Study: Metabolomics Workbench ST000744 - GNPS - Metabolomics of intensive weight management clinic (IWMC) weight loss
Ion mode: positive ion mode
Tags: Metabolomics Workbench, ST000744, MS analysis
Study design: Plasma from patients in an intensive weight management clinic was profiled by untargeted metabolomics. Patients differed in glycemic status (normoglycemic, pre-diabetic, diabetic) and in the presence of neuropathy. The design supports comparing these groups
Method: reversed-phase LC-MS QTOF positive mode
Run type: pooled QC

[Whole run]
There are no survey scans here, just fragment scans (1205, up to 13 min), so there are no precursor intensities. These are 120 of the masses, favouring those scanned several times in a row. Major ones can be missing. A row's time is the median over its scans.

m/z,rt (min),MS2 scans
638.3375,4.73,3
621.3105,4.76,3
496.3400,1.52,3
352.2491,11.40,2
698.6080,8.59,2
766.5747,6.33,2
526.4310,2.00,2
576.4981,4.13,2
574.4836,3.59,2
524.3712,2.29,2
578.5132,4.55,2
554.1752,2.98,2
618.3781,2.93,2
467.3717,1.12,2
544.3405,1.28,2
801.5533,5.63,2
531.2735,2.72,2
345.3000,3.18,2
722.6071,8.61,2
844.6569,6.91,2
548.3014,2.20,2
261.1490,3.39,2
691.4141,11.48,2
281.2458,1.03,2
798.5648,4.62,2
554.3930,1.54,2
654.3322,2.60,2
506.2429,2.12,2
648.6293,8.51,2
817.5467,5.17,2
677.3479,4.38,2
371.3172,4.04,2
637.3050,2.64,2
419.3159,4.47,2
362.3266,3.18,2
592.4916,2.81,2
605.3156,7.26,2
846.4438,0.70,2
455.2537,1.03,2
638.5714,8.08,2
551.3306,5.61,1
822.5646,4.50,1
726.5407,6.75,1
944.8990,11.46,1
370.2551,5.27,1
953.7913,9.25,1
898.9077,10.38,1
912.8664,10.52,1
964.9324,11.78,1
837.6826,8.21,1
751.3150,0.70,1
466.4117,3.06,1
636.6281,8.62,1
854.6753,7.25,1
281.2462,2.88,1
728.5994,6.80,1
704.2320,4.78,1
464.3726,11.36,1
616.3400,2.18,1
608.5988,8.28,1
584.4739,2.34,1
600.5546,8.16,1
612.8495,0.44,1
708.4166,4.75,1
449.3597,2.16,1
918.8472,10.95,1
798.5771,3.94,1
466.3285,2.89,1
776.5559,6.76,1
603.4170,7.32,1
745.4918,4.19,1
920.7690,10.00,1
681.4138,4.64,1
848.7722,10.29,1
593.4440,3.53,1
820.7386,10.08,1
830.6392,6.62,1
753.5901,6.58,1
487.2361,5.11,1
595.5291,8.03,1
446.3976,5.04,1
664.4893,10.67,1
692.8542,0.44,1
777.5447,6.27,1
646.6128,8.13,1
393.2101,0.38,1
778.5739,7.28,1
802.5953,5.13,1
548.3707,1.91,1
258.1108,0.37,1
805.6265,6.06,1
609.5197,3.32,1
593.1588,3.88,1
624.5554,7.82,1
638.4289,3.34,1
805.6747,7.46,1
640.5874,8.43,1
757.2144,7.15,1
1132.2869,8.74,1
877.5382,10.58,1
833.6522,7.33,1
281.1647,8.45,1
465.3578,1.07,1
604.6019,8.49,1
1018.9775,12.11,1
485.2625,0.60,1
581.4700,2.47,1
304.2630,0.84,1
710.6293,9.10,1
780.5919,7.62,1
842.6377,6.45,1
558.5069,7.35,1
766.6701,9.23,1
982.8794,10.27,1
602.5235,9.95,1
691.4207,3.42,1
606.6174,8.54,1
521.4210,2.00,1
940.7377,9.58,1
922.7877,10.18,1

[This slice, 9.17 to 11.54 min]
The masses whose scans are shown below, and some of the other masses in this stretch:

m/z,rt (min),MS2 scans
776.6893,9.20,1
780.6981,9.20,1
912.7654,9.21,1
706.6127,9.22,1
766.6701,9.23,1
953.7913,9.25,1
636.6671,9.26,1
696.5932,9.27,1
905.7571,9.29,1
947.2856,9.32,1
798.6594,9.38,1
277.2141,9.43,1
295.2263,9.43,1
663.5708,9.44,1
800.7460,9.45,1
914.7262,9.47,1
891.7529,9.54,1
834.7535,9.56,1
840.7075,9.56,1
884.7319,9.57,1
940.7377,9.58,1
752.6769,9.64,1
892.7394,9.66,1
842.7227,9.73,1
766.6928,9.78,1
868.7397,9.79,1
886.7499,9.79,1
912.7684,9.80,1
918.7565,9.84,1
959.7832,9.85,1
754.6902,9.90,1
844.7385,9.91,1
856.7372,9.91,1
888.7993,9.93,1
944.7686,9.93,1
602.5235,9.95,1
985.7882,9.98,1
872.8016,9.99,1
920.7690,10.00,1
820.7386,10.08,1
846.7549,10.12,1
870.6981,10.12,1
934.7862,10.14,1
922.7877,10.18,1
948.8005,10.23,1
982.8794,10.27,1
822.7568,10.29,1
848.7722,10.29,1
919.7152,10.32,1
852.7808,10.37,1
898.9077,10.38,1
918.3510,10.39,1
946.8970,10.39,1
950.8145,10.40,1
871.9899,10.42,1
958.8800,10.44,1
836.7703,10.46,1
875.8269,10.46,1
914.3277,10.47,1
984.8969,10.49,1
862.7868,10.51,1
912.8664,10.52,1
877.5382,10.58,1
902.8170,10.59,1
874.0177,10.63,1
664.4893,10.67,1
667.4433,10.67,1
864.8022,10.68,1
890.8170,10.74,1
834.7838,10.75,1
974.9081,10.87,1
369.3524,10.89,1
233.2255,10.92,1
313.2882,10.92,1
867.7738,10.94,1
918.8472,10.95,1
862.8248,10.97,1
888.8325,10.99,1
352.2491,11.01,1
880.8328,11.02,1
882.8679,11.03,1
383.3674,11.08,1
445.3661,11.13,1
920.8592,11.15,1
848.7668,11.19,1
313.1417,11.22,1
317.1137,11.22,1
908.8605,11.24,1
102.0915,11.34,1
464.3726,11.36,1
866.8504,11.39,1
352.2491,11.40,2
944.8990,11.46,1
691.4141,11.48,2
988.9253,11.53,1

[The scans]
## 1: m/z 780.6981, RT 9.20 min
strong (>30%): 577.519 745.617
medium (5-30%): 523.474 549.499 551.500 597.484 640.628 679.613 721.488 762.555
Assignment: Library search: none. Formula: undetermined.

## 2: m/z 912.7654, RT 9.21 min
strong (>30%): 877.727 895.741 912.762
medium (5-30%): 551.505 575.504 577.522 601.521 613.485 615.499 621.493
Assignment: Ion formula probably C57H102NO7+.
Peak assignments: 575.504 C37H67O4+; 601.521 C39H69O4+; 613.485 C39H65O5+; 615.499 C39H67O5+; 621.493 C37H67NO6+•; 877.727 C57H97O6+ loss of H2O + NH3; 895.741 C57H99O7+ loss of NH3; 912.762 C57H102NO7+ (precursor)

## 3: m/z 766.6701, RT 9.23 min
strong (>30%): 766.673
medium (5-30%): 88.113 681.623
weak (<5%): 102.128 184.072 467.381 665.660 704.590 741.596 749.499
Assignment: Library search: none. Formula: undetermined. Small ions: 102.128 C6H16N+, 88.113 C5H14N+.

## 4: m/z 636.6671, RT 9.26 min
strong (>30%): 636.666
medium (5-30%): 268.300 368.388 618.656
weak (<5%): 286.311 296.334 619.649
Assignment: [M+H]+ of C42H85NO2; a weak lead is N-[(2S,3R)-3-hydroxyoctadecan-2-yl]tetracosanamide, CCCCCCCCCCCCCCCCCCCCCCCC(=O)NC(C)C(O)CCCCCCCCCCCCCCC or something close to it.
Peak assignments: 268.300 C18H38N+; 286.311 C18H40NO+; 368.388 C24H50NO+; 618.656 C42H84NO+ loss of H2O; 636.666 C42H86NO2+ (precursor)

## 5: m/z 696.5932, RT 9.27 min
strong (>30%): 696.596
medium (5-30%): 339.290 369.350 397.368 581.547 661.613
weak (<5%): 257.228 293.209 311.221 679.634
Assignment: Ion C45H78NO4+, likely [M+NH4]+ of C45H74O4; structure open.
Peak assignments: 293.209 C18H29O3+; 311.221 C18H31O4+; 339.290 C21H39O3+; 369.350 C27H45+; 397.368 C25H49O3+; 581.547 C37H73O4+; 696.596 C45H78NO4+ (precursor)

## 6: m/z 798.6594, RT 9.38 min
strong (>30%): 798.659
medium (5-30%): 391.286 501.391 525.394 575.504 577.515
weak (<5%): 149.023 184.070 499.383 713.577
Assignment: Ion formula probably C50H88NO6+.
Peak assignments: 149.023 C8H5O3+; 391.286 C24H39O4+; 501.391 C32H53O4+; 525.394 C34H53O4+; 575.504 C37H67O4+; 577.515 C37H69O4+; 798.659 C50H88NO6+ (precursor)

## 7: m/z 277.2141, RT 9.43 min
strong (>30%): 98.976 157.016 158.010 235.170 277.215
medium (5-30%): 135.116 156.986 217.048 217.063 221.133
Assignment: Ion formula probably C18H29O2+. A better scan would help confirm this.

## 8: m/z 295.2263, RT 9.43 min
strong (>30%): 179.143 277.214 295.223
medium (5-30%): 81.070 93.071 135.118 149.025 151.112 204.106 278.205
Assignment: Tentatively the lipid FA 18:3;O (C18H30O3, [M+H]+).
Peak assignments: 81.070 C6H9+; 93.071 C7H9+; 151.112 C10H15O+; 179.143 C12H19O+; 277.214 C18H29O2+ loss of H2O; 295.223 C18H31O3+ (precursor)

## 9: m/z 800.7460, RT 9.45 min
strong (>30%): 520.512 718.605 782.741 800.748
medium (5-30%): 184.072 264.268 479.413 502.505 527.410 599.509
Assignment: Ion C52H98NO4+, likely [M+H]+ of C52H97NO4; structure open. A better scan would help confirm this.
Peak assignments: 264.268 C18H34N+; 782.741 C52H96NO3+ loss of H2O; 800.748 C52H98NO4+ (precursor)
Ranked candidates for C52H97NO4 [M+H]+: CCCCCC=CCC=CCCCCCCCC(=O)OCC(NC(=O)CCCCCCCCCCCCCCC)C(O)C=CCCCCCCCCCCCCC (in silico) (0.14); none of these (0.86)

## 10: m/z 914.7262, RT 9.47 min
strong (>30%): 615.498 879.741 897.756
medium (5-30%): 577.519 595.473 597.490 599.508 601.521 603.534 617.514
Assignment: Ion formula probably C59H96NO6+.
Peak assignments: 577.519 C37H69O4+; 595.473 C39H63O4+; 601.521 C39H69O4+; 603.534 C39H71O4+; 615.498 C39H67O5+; 617.514 C39H69O5+

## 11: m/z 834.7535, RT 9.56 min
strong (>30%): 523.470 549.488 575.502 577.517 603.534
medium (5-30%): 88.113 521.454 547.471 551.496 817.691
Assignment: Ion formula probably C52H100NO6+.
Peak assignments: 521.454 C33H61O4+; 523.470 C33H63O4+; 547.471 C35H63O4+; 549.488 C35H65O4+; 575.502 C37H67O4+; 577.517 C37H69O4+; 603.534 C39H71O4+

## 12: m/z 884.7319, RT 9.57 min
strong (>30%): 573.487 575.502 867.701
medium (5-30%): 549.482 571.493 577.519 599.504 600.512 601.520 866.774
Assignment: Ion formula probably C55H98NO7+.
Peak assignments: 571.493 C34H67O6+; 573.487 C37H65O4+; 575.502 C37H67O4+; 577.519 C37H69O4+; 599.504 C39H67O4+; 600.512 C39H68O4+•; 601.520 C39H69O4+; 867.701 C55H95O7+ loss of NH3

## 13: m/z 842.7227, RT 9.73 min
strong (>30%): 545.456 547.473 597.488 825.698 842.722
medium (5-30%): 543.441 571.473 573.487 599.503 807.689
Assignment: triacylglycerol; TG 50:5; C53H92O6; [M+NH4]+.
Peak assignments: 543.441 C35H59O4+; 545.456 C35H61O4+; 547.473 C35H63O4+; 571.473 C37H63O4+; 573.487 C37H65O4+; 597.488 C39H65O4+; 599.503 C39H67O4+; 807.689 C53H91O5+ loss of H2O + NH3; 825.698 C53H93O6+ loss of NH3; 842.722 C53H96NO6+ (precursor)

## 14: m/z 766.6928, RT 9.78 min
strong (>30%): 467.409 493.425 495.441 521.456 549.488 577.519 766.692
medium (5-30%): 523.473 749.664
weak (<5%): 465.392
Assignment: [M+NH4]+ of TG 44:1, C47H88O6 (rule-based lipid annotation).
Peak assignments: 467.409 C29H55O4+; 493.425 C31H57O4+; 495.441 C31H59O4+; 521.456 C33H61O4+; 523.473 C33H63O4+; 549.488 C35H65O4+; 577.519 C37H69O4+; 749.664 C47H89O6+ loss of NH3; 766.692 C47H92NO6+ (precursor)

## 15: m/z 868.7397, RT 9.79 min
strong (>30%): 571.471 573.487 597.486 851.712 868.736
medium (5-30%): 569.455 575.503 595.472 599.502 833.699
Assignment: triacylglycerol; TG 52:6; C55H94O6; [M+NH4]+.
Peak assignments: 569.455 C37H61O4+; 571.471 C37H63O4+; 573.487 C37H65O4+; 575.503 C37H67O4+; 595.472 C39H63O4+; 597.486 C39H65O4+; 599.502 C39H67O4+; 833.699 C55H93O5+ loss of H2O + NH3; 851.712 C55H95O6+ loss of NH3; 868.736 C55H98NO6+ (precursor)

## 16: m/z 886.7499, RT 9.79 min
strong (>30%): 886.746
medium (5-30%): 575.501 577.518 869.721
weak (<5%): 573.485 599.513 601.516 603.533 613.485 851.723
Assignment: Ion formula probably C55H100NO7+.
Peak assignments: 573.485 C37H65O4+; 575.501 C37H67O4+; 577.518 C37H69O4+; 601.516 C39H69O4+; 603.533 C39H71O4+; 613.485 C39H65O5+; 869.721 C55H97O7+ loss of NH3; 886.746 C55H100NO7+ (precursor)

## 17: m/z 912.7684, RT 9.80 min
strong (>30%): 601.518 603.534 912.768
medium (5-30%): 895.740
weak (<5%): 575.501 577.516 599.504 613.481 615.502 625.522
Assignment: Ion formula probably C57H102NO7+.
Peak assignments: 577.516 C37H69O4+; 599.504 C39H67O4+; 601.518 C39H69O4+; 603.534 C39H71O4+; 613.481 C39H65O5+; 615.502 C39H67O5+; 625.522 C41H69O4+; 895.740 C57H99O7+ loss of NH3; 912.768 C57H102NO7+ (precursor)

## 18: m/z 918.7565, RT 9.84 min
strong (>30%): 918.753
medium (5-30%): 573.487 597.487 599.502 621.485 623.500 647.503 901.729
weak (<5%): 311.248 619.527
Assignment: triacylglycerol; TG 56:9; C59H96O6; [M+NH4]+.
Peak assignments: 573.487 C37H65O4+; 597.487 C39H65O4+; 599.502 C39H67O4+; 619.527 C39H71O5+; 621.485 C41H65O4+; 623.500 C41H67O4+; 647.503 C43H67O4+; 901.729 C59H97O6+ loss of NH3; 918.753 C59H100NO6+ (precursor)

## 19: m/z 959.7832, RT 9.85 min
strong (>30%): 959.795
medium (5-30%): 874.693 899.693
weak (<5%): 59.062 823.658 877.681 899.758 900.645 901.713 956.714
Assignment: Composition C61H103N2O6+; not identified further. Another ion of the same compound would help confirm this.
Peak assignments: 823.658 C51H87N2O6+; 874.693 C56H92NO6+ loss of C5H11N; 899.693 C58H93NO6+•; 899.758 C59H99N2O4+ loss of C2H4O2; 901.713 C58H95NO6+•

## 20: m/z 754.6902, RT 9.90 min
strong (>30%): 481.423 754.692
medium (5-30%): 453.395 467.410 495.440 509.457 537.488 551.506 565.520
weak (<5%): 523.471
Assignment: [M+NH4]+ of TG 43:0, C46H88O6 (rule-based lipid annotation).
Peak assignments: 453.395 C28H53O4+; 467.410 C29H55O4+; 481.423 C30H57O4+; 495.440 C31H59O4+; 509.457 C32H61O4+; 523.471 C33H63O4+; 537.488 C34H65O4+; 551.506 C35H67O4+; 565.520 C36H69O4+; 754.692 C46H92NO6+ (precursor)

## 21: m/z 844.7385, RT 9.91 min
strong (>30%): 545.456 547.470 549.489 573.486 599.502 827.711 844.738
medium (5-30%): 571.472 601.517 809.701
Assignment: Level 3: TG 50:4 | C53H94O6 | [M+NH4]+.
Peak assignments: 545.456 C35H61O4+; 547.470 C35H63O4+; 549.489 C35H65O4+; 571.472 C37H63O4+; 573.486 C37H65O4+; 599.502 C39H67O4+; 601.517 C39H69O4+; 809.701 C53H93O5+ loss of H2O + NH3; 827.711 C53H95O6+ loss of NH3; 844.738 C53H98NO6+ (precursor)

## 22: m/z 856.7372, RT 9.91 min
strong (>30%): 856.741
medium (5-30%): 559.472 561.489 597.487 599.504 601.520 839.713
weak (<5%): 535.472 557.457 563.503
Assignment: Level 3: TG 51:5 | C54H94O6 | [M+NH4]+.
Peak assignments: 535.472 C34H63O4+; 557.457 C36H61O4+; 559.472 C36H63O4+; 561.489 C36H65O4+; 563.503 C36H67O4+; 597.487 C39H65O4+; 599.504 C39H67O4+; 601.520 C39H69O4+; 839.713 C54H95O6+ loss of NH3; 856.741 C54H98NO6+ (precursor)

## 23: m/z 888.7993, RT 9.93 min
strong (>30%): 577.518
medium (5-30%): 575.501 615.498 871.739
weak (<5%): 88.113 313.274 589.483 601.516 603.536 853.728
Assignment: Ion C56H106NO6+, likely [M+NH4]+ of C56H102O6; structure open.
Peak assignments: 575.501 C37H67O4+; 577.518 C37H69O4+

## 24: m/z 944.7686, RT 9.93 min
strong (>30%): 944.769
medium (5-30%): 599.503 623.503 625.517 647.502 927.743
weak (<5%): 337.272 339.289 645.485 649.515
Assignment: Lipid: TG 58:10 (C61H98O6, [M+NH4]+).
Peak assignments: 337.272 C21H37O3+; 339.289 C21H39O3+; 599.503 C39H67O4+; 623.503 C41H67O4+; 625.517 C41H69O4+; 645.485 C43H65O4+; 647.502 C43H67O4+; 649.515 C43H69O4+; 927.743 C61H99O6+ loss of NH3; 944.769 C61H102NO6+ (precursor)

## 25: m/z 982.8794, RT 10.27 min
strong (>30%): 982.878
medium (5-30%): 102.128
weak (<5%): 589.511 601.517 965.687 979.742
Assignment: Ion formula probably C63H116NO6+. Likely class: Glycerolipids.

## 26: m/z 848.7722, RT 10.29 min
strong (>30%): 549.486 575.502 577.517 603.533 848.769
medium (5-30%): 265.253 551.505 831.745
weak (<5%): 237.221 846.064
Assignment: Lipid: TG 50:2 (C53H98O6, [M+NH4]+).
Peak assignments: 265.253 C18H33O+; 549.486 C35H65O4+; 551.505 C35H67O4+; 575.502 C37H67O4+; 577.517 C37H69O4+; 603.533 C39H71O4+; 831.745 C53H99O6+ loss of NH3; 848.769 C53H102NO6+ (precursor)

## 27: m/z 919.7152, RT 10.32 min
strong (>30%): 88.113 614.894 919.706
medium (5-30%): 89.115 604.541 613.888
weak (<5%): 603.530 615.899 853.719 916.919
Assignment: Ion formula probably C57H100KO6+. Another ion of the same compound would help confirm this.

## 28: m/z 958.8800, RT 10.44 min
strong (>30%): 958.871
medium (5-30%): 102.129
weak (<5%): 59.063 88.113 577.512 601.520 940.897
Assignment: Ion formula probably C61H116NO6+.
Peak assignments: 601.520 C39H69O4+; 958.871 C61H116NO6+ (precursor)

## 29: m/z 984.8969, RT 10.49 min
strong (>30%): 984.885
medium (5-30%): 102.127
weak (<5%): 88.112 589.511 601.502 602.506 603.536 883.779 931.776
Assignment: Ion formula probably C63H118NO6+. Likely class: Glycerolipids.
Peak assignments: 883.779 C57H103O6+; 984.885 C63H118NO6+ (precursor)

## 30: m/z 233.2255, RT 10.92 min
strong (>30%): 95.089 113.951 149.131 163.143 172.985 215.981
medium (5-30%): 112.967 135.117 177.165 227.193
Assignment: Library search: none. Formula: undetermined. Small ions: 135.117 C10H15+.

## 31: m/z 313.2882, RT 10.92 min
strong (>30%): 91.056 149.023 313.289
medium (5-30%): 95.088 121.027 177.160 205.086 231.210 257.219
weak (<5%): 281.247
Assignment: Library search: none. Formula: undetermined.

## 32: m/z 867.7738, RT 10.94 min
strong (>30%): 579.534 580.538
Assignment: Composition C55H104NaO5+; not identified further. Another ion of the same compound would help confirm this.

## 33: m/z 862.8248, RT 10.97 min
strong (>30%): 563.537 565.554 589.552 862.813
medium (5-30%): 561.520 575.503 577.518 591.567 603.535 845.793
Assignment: Level 3: C55H104O5 | [M+NH4]+ | TG O-52:2 or isomer. Compound class: ether triacylglycerol.
Peak assignments: 563.537 C37H71O3+; 565.554 C37H73O3+; 577.518 C37H69O4+; 589.552 C39H73O3+; 591.567 C39H75O3+; 862.813 C55H108NO5+ (precursor)

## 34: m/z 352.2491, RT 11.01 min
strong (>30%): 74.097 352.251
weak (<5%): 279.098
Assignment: Composition C20H34NO4+; not identified further.
Peak assignments: 74.097 C4H12N+; 352.251 C20H34NO4+ (precursor)

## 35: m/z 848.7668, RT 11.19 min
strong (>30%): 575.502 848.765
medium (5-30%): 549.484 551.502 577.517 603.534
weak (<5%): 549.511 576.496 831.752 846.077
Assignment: triacylglycerol; TG 50:2; C53H98O6; [M+NH4]+.
Peak assignments: 549.484 C35H65O4+; 551.502 C35H67O4+; 575.502 C37H67O4+; 577.517 C37H69O4+; 603.534 C39H71O4+; 848.765 C53H102NO6+ (precursor)

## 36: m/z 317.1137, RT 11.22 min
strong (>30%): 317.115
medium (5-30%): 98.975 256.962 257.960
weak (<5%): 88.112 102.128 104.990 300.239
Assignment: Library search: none. Formula: undetermined. Small ions: 102.128 C6H16N+, 88.112 C5H14N+.

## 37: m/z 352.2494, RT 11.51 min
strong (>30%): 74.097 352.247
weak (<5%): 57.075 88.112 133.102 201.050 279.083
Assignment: Composition C20H34NO4+; not identified further.
Peak assignments: 74.097 C4H12N+; 352.247 C20H34NO4+ (precursor)

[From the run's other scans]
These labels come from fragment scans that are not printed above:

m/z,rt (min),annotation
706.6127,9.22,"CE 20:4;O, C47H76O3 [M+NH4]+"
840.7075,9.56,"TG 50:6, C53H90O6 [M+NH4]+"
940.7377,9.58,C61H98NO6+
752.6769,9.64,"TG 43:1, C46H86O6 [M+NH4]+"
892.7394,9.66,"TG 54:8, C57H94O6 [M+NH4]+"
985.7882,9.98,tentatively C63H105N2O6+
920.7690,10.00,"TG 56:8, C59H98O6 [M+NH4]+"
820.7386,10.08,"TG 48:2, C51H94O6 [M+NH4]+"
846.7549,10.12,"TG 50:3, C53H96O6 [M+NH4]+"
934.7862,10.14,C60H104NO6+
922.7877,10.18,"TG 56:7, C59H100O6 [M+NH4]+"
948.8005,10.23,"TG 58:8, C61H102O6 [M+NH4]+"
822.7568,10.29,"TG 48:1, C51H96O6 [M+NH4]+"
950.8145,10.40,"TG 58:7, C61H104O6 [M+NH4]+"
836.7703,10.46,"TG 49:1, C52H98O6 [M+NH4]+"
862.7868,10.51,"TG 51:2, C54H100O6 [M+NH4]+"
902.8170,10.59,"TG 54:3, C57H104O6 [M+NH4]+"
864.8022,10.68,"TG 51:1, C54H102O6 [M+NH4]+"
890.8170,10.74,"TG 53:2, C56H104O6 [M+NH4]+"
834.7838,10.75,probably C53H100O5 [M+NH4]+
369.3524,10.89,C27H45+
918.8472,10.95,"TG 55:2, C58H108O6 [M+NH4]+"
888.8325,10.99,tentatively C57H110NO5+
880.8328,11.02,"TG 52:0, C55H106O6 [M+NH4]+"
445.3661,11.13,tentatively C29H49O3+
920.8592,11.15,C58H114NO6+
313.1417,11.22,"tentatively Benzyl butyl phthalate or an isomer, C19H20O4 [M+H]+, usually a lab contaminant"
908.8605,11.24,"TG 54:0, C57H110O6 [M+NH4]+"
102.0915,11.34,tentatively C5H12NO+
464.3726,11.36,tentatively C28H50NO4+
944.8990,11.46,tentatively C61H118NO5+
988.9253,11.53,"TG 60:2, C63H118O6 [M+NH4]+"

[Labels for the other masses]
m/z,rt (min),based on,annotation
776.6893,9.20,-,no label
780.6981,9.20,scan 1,no label
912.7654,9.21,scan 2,tentatively C57H102NO7+
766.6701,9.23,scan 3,no label
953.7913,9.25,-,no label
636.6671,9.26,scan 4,"tentatively N-[(2S,3R)-3-hydroxyoctadecan-2-yl]tetracosanamide or an isomer, C42H85NO2 [M+H]+"
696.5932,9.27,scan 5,probably C45H74O4 [M+NH4]+
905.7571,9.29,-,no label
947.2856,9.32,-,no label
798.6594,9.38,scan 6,tentatively C50H88NO6+
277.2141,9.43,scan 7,tentatively C18H29O2+
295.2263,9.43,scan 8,"tentatively FA 18:3;O, C18H30O3 [M+H]+"
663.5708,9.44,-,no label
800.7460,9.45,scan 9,probably C52H97NO4 [M+H]+
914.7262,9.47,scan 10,tentatively C59H96NO6+
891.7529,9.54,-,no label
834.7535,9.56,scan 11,tentatively C52H100NO6+
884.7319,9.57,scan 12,tentatively C55H98NO7+
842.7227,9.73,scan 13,"TG 50:5, C53H92O6 [M+NH4]+"
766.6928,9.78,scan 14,"TG 44:1, C47H88O6 [M+NH4]+"
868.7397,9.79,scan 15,"TG 52:6, C55H94O6 [M+NH4]+"
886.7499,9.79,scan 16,tentatively C55H100NO7+
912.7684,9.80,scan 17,tentatively C57H102NO7+
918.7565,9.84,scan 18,"TG 56:9, C59H96O6 [M+NH4]+"
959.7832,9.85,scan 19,probably C61H103N2O6+
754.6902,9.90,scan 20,"TG 43:0, C46H88O6 [M+NH4]+"
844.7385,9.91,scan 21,"TG 50:4, C53H94O6 [M+NH4]+"
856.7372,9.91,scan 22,"TG 51:5, C54H94O6 [M+NH4]+"
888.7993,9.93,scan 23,probably C56H102O6 [M+NH4]+
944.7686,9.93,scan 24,"TG 58:10, C61H98O6 [M+NH4]+"
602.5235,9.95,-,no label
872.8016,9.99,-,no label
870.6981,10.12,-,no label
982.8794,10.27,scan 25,tentatively C63H116NO6+
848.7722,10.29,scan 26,"TG 50:2, C53H98O6 [M+NH4]+"
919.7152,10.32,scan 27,tentatively C57H100KO6+
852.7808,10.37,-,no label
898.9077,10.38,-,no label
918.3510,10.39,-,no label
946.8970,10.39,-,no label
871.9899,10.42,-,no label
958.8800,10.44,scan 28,tentatively C61H116NO6+
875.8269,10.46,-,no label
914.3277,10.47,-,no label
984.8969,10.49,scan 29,tentatively C63H118NO6+
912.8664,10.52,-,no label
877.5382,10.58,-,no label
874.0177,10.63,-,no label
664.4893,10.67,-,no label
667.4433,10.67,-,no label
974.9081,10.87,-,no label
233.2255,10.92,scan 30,no label
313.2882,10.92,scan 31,no label
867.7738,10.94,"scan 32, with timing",probably [M+Na]+ of the molecule that gives 862.8248 (tentatively TG O-52:2 or an isomer)
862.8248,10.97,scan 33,"tentatively TG O-52:2 or an isomer, C55H104O5 [M+NH4]+"
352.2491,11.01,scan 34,C20H34NO4+
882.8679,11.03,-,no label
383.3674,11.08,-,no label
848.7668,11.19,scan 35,"TG 50:2, C53H98O6 [M+NH4]+"
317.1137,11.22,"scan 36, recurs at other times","no label (perhaps background, or a peak's tail)"
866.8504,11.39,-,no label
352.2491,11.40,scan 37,C20H34NO4+
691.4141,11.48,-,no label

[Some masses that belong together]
- At 10.97 min, 2 masses probably come from one molecule, tentatively TG O-52:2 or an isomer (C55H104O5): 862.8248 [M+NH4]+ and 867.7738 [M+Na]+.